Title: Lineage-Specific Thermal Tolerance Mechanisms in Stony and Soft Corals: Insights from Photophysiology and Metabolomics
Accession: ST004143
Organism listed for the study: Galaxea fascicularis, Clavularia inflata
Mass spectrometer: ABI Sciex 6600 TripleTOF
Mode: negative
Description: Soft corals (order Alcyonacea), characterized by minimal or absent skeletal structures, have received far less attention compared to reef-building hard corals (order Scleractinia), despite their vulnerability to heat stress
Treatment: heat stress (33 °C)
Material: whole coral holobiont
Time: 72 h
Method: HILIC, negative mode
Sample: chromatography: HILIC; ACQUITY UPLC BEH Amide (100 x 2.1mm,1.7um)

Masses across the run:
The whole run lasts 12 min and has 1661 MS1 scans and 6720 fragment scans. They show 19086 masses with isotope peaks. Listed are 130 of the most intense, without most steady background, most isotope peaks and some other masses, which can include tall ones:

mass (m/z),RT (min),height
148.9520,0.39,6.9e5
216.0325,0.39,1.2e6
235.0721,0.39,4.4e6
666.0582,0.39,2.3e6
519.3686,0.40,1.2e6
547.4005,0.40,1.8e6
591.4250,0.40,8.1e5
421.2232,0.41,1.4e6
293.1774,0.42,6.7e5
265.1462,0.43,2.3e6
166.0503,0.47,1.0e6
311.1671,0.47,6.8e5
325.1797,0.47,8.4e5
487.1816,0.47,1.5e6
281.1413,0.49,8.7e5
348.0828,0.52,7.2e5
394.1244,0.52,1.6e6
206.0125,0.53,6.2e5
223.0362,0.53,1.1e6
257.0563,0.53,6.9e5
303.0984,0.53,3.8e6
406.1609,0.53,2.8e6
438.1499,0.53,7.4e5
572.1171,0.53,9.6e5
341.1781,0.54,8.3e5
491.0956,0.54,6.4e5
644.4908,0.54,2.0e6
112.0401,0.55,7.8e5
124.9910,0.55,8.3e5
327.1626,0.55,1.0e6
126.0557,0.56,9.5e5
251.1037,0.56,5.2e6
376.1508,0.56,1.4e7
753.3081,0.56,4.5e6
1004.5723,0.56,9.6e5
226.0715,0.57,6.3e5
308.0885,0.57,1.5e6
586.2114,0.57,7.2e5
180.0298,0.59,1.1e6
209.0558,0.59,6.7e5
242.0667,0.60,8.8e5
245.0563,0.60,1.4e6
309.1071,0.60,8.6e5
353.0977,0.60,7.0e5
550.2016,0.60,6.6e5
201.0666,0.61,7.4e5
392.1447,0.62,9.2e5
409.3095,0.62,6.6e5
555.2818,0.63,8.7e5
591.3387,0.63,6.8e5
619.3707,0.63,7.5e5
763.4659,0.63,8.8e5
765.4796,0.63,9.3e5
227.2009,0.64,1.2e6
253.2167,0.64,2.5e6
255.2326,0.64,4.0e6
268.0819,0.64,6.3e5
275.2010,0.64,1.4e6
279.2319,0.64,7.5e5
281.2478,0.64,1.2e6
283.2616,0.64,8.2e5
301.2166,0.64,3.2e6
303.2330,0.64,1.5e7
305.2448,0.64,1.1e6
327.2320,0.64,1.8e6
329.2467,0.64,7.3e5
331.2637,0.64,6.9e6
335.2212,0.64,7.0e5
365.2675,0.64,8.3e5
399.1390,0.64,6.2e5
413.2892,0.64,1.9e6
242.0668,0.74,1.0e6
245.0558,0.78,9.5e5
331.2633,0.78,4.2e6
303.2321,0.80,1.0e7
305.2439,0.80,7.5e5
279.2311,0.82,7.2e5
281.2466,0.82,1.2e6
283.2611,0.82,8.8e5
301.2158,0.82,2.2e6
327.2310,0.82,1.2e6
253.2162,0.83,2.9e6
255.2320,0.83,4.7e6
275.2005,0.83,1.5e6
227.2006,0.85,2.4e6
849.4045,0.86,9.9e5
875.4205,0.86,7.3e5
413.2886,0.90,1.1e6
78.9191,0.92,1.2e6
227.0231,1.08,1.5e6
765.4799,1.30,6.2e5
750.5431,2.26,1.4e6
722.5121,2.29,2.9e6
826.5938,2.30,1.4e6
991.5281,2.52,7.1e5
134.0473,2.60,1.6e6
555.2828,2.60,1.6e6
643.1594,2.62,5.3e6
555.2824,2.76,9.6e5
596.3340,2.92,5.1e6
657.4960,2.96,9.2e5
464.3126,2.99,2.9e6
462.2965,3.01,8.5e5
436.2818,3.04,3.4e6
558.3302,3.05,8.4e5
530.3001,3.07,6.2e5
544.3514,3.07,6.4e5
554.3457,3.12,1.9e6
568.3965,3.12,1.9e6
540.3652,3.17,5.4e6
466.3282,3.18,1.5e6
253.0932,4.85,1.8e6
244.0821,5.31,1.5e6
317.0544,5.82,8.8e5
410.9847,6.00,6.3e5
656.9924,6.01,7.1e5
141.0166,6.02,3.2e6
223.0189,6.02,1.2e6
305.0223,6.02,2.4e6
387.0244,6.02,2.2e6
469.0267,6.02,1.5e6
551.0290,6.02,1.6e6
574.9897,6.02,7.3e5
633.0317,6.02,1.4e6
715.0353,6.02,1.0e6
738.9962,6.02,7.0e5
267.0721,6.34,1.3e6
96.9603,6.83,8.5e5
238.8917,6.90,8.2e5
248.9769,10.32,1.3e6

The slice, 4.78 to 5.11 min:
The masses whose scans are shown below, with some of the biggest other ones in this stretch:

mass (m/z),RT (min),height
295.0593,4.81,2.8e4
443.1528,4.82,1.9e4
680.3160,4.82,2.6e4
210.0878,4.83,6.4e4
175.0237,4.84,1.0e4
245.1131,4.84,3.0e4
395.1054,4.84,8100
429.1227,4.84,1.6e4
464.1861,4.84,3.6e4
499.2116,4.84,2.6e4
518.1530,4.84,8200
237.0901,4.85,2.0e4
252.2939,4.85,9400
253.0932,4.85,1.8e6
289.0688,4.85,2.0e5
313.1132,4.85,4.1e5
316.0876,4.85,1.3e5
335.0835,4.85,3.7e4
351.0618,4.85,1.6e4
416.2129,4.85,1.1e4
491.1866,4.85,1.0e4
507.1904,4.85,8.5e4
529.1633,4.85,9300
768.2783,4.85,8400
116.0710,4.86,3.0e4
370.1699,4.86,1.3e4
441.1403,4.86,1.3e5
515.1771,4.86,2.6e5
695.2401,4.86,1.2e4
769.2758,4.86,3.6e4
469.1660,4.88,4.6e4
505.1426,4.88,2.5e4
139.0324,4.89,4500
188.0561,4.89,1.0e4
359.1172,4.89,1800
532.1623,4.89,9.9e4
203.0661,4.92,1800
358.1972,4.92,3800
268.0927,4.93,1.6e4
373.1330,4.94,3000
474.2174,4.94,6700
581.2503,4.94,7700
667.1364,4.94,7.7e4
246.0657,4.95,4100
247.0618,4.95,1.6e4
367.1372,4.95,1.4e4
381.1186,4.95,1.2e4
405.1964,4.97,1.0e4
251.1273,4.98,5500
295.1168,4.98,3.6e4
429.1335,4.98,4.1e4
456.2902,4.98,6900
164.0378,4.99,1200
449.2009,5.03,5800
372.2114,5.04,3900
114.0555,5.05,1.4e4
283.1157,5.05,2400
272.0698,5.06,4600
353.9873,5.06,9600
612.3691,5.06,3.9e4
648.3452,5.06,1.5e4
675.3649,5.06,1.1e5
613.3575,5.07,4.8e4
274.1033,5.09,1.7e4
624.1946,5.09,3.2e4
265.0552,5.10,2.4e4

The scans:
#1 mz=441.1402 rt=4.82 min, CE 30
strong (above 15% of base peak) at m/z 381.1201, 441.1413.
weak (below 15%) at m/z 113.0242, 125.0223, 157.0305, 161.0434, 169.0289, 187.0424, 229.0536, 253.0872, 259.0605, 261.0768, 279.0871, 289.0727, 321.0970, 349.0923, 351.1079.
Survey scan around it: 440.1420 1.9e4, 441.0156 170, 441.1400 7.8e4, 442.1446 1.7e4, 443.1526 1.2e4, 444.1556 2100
Composition C20H25O11-; not identified further.
Annotated peaks: 441.1413: precursor; 381.1201: C18H21O9- (C2H4O2 lost); 351.1079: C17H19O8- (C3H6O3 lost); 349.0923: C17H17O8- (C3H8O3 lost); 321.0970: C16H17O7- (C4H8O4 lost); 289.0727: C15H13O6- (C5H12O5 lost); 279.0871: C14H15O6- (C6H10O5 lost); 261.0768: C14H13O5- (C6H12O6 lost); 113.0242: C5H5O3-

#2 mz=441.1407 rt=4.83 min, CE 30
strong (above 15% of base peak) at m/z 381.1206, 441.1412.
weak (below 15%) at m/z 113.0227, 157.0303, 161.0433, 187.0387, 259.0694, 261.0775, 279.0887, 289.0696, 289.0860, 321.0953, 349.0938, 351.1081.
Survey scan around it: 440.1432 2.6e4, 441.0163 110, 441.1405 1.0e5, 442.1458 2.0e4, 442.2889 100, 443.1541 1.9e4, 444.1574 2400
Composition C20H25O11-; not identified further.
Annotated peaks: 441.1412: precursor; 381.1206: C18H21O9- (C2H4O2 lost); 351.1081: C17H19O8- (C3H6O3 lost); 349.0938: C17H17O8- (C3H8O3 lost); 321.0953: C16H17O7- (C4H8O4 lost); 289.0696: C15H13O6- (C5H12O5 lost); 279.0887: C14H15O6- (C6H10O5 lost); 261.0775: C14H13O5- (C6H12O6 lost); 187.0387: C11H7O3-; 113.0227: C5H5O3-

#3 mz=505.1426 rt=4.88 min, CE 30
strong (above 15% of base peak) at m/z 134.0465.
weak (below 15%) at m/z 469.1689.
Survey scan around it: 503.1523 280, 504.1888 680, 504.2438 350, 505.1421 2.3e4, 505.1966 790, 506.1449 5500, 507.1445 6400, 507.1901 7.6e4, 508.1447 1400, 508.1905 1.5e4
Ion formula probably C21H23FN6O6P-.

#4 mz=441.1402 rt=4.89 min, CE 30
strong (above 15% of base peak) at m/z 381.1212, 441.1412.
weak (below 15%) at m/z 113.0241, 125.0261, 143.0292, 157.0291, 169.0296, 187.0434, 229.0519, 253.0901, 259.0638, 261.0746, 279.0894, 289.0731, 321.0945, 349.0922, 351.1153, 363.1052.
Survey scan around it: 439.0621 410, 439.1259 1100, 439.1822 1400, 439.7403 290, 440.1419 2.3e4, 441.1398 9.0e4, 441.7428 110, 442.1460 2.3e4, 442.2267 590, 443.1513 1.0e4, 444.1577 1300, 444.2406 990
Composition C20H25O11-; not identified further.
Annotated peaks: 441.1412: precursor; 381.1212: C18H21O9- (C2H4O2 lost); 349.0922: C17H17O8- (C3H8O3 lost); 321.0945: C16H17O7- (C4H8O4 lost); 289.0731: C15H13O6- (C5H12O5 lost); 279.0894: C14H15O6- (C6H10O5 lost); 261.0746: C14H13O5- (C6H12O6 lost); 259.0638: C14H11O5- (C6H14O6 lost); 253.0901: C9H17O8- (C11H8O3 lost); 229.0519: C13H9O4-; 113.0241: C5H5O3-

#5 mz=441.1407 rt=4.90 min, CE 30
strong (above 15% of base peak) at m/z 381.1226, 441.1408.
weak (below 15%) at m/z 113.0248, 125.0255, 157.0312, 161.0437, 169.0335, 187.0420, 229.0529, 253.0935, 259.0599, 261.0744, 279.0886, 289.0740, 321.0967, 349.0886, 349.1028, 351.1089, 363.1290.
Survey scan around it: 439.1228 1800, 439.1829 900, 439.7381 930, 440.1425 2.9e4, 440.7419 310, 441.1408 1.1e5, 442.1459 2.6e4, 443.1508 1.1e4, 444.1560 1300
Composition C20H25O11-; not identified further.
Annotated peaks: 441.1408: precursor; 381.1226: C18H21O9- (C2H4O2 lost); 351.1089: C17H19O8- (C3H6O3 lost); 321.0967: C16H17O7- (C4H8O4 lost); 289.0740: C15H13O6- (C5H12O5 lost); 279.0886: C14H15O6- (C6H10O5 lost); 261.0744: C14H13O5- (C6H12O6 lost); 259.0599: C14H11O5- (C6H14O6 lost); 187.0420: C11H7O3-; 113.0248: C5H5O3-

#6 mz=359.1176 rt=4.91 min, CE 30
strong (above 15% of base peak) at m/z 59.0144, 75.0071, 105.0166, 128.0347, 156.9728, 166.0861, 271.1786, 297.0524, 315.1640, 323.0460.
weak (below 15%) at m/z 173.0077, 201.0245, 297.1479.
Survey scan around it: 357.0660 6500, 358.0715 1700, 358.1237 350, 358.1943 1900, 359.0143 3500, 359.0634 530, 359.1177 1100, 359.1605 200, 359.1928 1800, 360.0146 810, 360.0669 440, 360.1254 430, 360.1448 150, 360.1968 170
Composition C12H23O12-; not identified further. Another ion of the same compound would help confirm this. Some main peaks are unassigned, so the spectrum may be mixed. The spectrum may be mixed.

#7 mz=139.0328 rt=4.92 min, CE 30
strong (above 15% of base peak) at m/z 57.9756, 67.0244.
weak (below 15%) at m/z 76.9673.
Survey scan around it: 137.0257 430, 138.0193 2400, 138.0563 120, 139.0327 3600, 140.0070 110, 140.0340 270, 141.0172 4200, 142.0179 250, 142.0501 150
Ion formula probably C6H7N2S-.
Annotated peaks: 57.9756: CNS- (C5H7N lost)

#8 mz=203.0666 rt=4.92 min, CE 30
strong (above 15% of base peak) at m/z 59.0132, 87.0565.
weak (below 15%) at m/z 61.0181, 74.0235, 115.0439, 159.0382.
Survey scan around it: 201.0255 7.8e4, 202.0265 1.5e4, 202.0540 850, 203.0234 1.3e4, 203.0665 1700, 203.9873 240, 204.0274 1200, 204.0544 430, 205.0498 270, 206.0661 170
Ion formula probably C7H11N2O5-. The spectrum may be mixed.
Annotated peaks: 87.0565: C3H7N2O- (C4H4O4 lost); 74.0235: C2H4NO2- (C5H7NO3 lost); 59.0132: C2H3O2- (C5H8N2O3 lost)

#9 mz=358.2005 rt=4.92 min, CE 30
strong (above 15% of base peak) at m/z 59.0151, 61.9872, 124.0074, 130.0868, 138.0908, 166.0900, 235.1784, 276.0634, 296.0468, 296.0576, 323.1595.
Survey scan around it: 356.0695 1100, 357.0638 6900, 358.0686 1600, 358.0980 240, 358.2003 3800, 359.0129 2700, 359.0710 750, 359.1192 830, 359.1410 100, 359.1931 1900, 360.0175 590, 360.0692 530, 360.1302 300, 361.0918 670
Composition C16H28N3O6-; not identified further. Class: Polypeptides. A better scan would help confirm this.
Annotated peaks: 323.1595: C16H23N2O5- (H2O + NH3 lost); 138.0908: C8H12NO-; 130.0868: C6H12NO2-; 59.0151: C2H3O2-

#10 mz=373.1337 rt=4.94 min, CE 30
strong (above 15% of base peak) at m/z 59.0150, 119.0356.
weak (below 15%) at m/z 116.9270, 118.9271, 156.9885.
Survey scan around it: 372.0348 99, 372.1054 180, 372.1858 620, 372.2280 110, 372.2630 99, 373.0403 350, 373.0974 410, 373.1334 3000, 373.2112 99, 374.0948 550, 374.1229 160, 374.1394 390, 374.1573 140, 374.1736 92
Ion formula probably C13H25O12-. Another ion of the same compound would help confirm this.
Annotated peaks: 119.0356: C4H7O4-; 59.0150: C2H3O2-

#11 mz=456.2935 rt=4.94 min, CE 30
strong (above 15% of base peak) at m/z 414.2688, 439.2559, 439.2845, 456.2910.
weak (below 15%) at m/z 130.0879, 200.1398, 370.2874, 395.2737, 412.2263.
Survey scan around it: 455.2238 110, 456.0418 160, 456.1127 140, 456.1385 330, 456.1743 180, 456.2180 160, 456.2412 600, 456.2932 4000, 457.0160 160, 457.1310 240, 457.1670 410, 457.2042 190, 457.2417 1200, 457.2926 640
Composition C20H38N7O5-; not identified further. A better scan would help confirm this.

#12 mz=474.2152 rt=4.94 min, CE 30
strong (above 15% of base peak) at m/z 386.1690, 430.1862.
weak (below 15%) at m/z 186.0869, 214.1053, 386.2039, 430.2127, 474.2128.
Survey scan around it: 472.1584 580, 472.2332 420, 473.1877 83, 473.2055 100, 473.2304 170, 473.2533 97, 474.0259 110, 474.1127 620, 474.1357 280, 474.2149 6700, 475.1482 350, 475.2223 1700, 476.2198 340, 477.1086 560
Ion formula probably C19H32N5O9-.
Annotated peaks: 430.1862: C18H28N3O9- (CH4N2 lost); 386.2039: C16H28N5O6- (C3H4O3 lost); 386.1690: C15H24N5O7- (C4H8O2 lost); 186.0869: C7H12N3O3-

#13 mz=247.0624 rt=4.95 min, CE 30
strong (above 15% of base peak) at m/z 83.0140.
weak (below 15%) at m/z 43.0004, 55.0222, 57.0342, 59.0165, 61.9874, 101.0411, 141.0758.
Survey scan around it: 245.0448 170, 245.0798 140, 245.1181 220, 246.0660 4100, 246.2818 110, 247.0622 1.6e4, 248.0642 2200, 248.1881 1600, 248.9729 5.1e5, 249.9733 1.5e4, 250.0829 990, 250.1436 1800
Ion formula probably C13H11O5-. Another ion of the same compound would help confirm this.
Annotated peaks: 83.0140: C4H3O2- (C9H8O3 lost); 57.0342: C3H5O- (C10H6O4 lost)

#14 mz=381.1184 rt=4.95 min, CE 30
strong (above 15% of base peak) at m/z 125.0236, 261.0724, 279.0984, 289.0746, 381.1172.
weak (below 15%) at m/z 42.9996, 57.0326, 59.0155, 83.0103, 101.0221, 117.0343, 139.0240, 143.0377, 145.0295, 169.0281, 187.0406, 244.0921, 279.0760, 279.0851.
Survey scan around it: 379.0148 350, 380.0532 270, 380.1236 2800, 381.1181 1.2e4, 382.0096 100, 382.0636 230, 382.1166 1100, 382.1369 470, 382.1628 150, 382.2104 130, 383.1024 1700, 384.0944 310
Composition C18H21O9-; not identified further. Another ion of the same compound would help confirm this.
Annotated peaks: 381.1172: precursor; 289.0746: C15H13O6- (C3H8O3 lost); 279.0851: C14H15O6- (C4H6O3 lost); 187.0406: C11H7O3- (C7H14O6 lost); 145.0295: C9H5O2-; 139.0240: C3H7O6-; 125.0236: C6H5O3-; 117.0343: C8H5O-; 59.0155: C2H3O2-

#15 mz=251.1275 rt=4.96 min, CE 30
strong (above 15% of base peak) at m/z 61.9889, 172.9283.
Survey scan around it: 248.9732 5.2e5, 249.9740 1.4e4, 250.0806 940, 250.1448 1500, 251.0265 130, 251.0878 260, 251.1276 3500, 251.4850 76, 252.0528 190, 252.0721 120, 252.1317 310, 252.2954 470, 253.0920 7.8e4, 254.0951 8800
Ion formula probably C14H19O4-. Possibly formed in the source. Some main peaks are unassigned, so the spectrum may be mixed.

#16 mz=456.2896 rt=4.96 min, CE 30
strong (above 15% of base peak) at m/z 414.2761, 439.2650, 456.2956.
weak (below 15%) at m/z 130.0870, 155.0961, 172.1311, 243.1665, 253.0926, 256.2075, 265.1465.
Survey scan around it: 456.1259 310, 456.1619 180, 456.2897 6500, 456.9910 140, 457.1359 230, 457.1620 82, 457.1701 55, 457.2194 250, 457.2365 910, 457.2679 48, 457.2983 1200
C20H38N7O5-; most likely C20H39N7O5 as [M-H]-. No structure assigned.
Annotated peaks: 456.2956: precursor; 439.2650: C20H35N6O5- (NH3 lost); 414.2761: C19H36N5O5- (CH2N2 lost); 265.1465: C15H21O4- (C5H17N7O lost); 253.0926: C10H13N4O4-; 130.0870: C6H12NO2-

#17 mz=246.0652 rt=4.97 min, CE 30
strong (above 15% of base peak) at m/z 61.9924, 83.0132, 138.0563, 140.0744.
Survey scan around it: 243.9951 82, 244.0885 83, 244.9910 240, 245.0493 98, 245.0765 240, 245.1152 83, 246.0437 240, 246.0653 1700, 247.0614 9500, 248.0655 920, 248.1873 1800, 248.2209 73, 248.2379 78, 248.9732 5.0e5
Ion formula probably C9H13ClN3O3-. Another ion of the same compound would help confirm this.
Annotated peaks: 138.0563: C7H8NO2- (C2H5ClN2O lost); 83.0132: C4H3O2- (C5H10ClN3O lost)

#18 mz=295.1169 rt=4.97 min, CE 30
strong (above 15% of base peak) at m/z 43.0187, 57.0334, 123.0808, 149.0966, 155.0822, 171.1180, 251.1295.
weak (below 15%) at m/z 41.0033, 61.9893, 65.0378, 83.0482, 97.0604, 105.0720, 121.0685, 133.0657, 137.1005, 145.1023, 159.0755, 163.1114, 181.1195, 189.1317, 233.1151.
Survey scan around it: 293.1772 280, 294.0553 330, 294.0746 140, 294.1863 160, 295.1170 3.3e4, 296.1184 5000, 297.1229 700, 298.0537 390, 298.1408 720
C15H19O6-; most likely C15H20O6 as [M-H]-. No structure assigned.
Annotated peaks: 251.1295: C14H19O4- (CO2 lost); 171.1180: C13H15- (C2H4O6 lost); 163.1114: C11H15O- (C4H4O5 lost); 149.0966: C10H13O- (C5H6O5 lost); 145.1023: C11H13- (C4H6O6 lost); 133.0657: C9H9O- (C6H10O5 lost); 123.0808: C8H11O- (C7H8O5 lost); 105.0720: C8H9- (C7H10O6 lost); 65.0378: C5H5-; 57.0334: C3H5O-; 43.0187: C2H3O-; 41.0033: C2HO-
Chance of each structure for C15H20O6 [M-H]-: CC(C=CC1(O)C2(C)CC(O)CC1(C)C(=O)O2)=CC(=O)O: 0.16; none of these: 0.84

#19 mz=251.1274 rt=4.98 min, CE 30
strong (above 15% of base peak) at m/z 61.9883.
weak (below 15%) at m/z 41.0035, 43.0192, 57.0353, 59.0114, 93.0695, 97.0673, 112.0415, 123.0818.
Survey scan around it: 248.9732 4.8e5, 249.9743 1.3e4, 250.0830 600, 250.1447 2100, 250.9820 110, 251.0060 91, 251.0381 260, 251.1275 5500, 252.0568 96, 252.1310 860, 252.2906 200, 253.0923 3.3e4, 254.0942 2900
Ion formula probably C14H19O4-. Possibly formed in the source. Some main peaks are unassigned, so the spectrum may be mixed.

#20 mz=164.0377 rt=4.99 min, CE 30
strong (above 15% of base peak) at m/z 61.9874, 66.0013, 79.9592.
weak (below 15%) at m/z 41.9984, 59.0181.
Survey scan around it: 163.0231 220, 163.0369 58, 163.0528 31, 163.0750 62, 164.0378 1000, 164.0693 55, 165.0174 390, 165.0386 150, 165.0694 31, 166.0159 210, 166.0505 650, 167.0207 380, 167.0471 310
Ion formula probably C5H10NO3S-.
Annotated peaks: 41.9984: CNO- (C4H10O2S lost)

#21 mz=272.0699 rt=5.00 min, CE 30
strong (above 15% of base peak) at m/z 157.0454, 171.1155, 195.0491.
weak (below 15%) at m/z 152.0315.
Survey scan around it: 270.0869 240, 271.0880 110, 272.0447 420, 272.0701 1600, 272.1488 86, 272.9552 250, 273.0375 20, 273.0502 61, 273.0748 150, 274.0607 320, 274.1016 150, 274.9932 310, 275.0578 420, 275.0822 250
Ion formula probably C10H14N3O4S-. A better scan would help confirm this.

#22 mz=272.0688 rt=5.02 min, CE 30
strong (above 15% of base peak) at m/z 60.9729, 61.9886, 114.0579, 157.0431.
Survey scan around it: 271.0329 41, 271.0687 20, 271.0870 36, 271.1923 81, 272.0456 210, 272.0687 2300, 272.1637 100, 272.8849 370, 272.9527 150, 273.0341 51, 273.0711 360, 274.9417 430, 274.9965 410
Ion formula probably C10H14N3O4S-. A better scan would help confirm this.
Annotated peaks: 157.0431: C6H9N2OS- (C4H5NO3 lost); 114.0579: C5H8NO2- (C5H6N2O2S lost)

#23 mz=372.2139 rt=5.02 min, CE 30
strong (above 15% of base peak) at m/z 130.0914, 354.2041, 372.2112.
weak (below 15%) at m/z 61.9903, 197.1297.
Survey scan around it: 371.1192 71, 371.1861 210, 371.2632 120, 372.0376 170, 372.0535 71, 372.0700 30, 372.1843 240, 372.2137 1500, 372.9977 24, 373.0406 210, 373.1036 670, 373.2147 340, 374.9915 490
Ion formula probably C17H30N3O6-. Some main peaks are unassigned, so the spectrum may be mixed.

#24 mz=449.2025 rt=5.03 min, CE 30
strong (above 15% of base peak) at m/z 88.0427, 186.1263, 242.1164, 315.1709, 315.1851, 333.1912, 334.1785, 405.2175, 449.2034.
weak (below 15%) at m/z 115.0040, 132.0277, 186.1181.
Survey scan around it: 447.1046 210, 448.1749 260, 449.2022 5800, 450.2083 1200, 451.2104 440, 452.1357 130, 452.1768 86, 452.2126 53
C21H29N4O7-; most likely C21H30N4O7 as [M-H]-. No structure assigned.
Annotated peaks: 449.2034: precursor; 405.2175: C20H29N4O5- (CO2 lost); 334.1785: C17H24N3O4- (C4H5NO3 lost); 115.0040: C4H3O4-

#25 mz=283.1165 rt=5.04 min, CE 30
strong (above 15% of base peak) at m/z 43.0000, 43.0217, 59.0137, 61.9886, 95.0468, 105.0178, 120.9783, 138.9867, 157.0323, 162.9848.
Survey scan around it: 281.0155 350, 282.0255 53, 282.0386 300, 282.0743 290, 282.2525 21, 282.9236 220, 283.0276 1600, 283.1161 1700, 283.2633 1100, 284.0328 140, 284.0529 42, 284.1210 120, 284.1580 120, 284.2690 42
Ion formula probably C14H19O6-. A better scan would help confirm this. Some main peaks are unassigned, so the spectrum may be mixed. The spectrum may be mixed.

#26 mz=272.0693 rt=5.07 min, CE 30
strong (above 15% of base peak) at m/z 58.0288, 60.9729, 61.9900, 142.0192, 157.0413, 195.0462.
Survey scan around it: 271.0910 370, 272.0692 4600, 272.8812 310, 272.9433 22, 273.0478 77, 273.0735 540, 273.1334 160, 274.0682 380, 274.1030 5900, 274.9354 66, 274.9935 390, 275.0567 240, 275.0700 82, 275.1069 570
Ion formula probably C10H14N3O4S-. A better scan would help confirm this.
Annotated peaks: 195.0462: C5H11N2O4S- (C5H3N lost); 157.0413: C9H5N2O-; 142.0192: C2H8NO4S- (C8H6N2 lost); 58.0288: C2H4NO-

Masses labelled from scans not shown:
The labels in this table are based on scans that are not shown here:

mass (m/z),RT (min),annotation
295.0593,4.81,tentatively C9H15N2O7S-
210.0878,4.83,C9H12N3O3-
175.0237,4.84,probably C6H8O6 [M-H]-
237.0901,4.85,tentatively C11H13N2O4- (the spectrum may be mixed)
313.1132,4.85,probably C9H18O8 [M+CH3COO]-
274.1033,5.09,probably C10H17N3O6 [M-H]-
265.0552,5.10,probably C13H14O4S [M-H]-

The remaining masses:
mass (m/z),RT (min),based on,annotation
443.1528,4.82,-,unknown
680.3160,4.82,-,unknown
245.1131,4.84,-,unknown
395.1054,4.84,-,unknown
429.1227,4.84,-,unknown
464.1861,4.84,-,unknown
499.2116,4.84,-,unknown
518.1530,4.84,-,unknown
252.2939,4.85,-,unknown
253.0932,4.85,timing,probably [M-H]- of the molecule that gives 313.1132 (C9H18O8)
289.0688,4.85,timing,probably [M+Cl]- of the molecule that gives 313.1132 (C9H18O8)
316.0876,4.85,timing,probably [M+NO3]- of the molecule that gives 313.1132 (C9H18O8)
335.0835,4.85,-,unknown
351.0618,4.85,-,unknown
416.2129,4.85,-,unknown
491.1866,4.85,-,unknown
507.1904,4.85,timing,probably [2M-H]- of the molecule that gives 313.1132 (C9H18O8)
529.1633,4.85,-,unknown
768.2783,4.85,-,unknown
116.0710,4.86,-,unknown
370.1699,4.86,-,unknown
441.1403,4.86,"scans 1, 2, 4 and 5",C20H25O11-
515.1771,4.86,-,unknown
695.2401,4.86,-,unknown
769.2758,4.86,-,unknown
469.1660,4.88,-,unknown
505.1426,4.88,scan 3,tentatively C21H23FN6O6P-
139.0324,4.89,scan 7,tentatively C6H7N2S-
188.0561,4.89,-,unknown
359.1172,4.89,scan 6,probably C12H23O12- (the spectrum may be mixed)
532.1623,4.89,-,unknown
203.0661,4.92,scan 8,tentatively C7H11N2O5- (the spectrum may be mixed)
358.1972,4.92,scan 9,probably C16H28N3O6-
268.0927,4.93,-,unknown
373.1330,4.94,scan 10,tentatively C13H25O12-
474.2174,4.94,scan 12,tentatively C19H32N5O9-
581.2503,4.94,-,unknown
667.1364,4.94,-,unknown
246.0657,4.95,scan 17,tentatively C9H13ClN3O3-
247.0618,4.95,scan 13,tentatively C13H11O5-
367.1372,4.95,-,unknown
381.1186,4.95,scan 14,probably C18H21O9-
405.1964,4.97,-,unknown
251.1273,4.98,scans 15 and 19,tentatively C14H19O4- (the spectrum may be mixed)
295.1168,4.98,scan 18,probably C15H20O6 [M-H]-
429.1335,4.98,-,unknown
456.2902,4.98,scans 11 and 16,probably C20H39N7O5 [M-H]-
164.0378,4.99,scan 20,tentatively C5H10NO3S-
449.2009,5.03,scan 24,probably C21H30N4O7 [M-H]-
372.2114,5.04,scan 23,tentatively C17H30N3O6- (the spectrum may be mixed)
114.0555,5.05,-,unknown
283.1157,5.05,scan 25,tentatively C14H19O6- (the spectrum may be mixed)
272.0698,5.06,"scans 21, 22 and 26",tentatively C10H14N3O4S-
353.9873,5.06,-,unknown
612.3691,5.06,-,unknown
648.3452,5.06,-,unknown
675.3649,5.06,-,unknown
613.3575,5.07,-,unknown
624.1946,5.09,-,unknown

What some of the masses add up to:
- At 4.85 min, 5 masses probably come from one molecule, C9H18O8: 313.1132 [M+CH3COO]-, 253.0932 [M-H]-, 289.0688 [M+Cl]-, 316.0876 [M+NO3]- and 507.1904 [2M-H]-.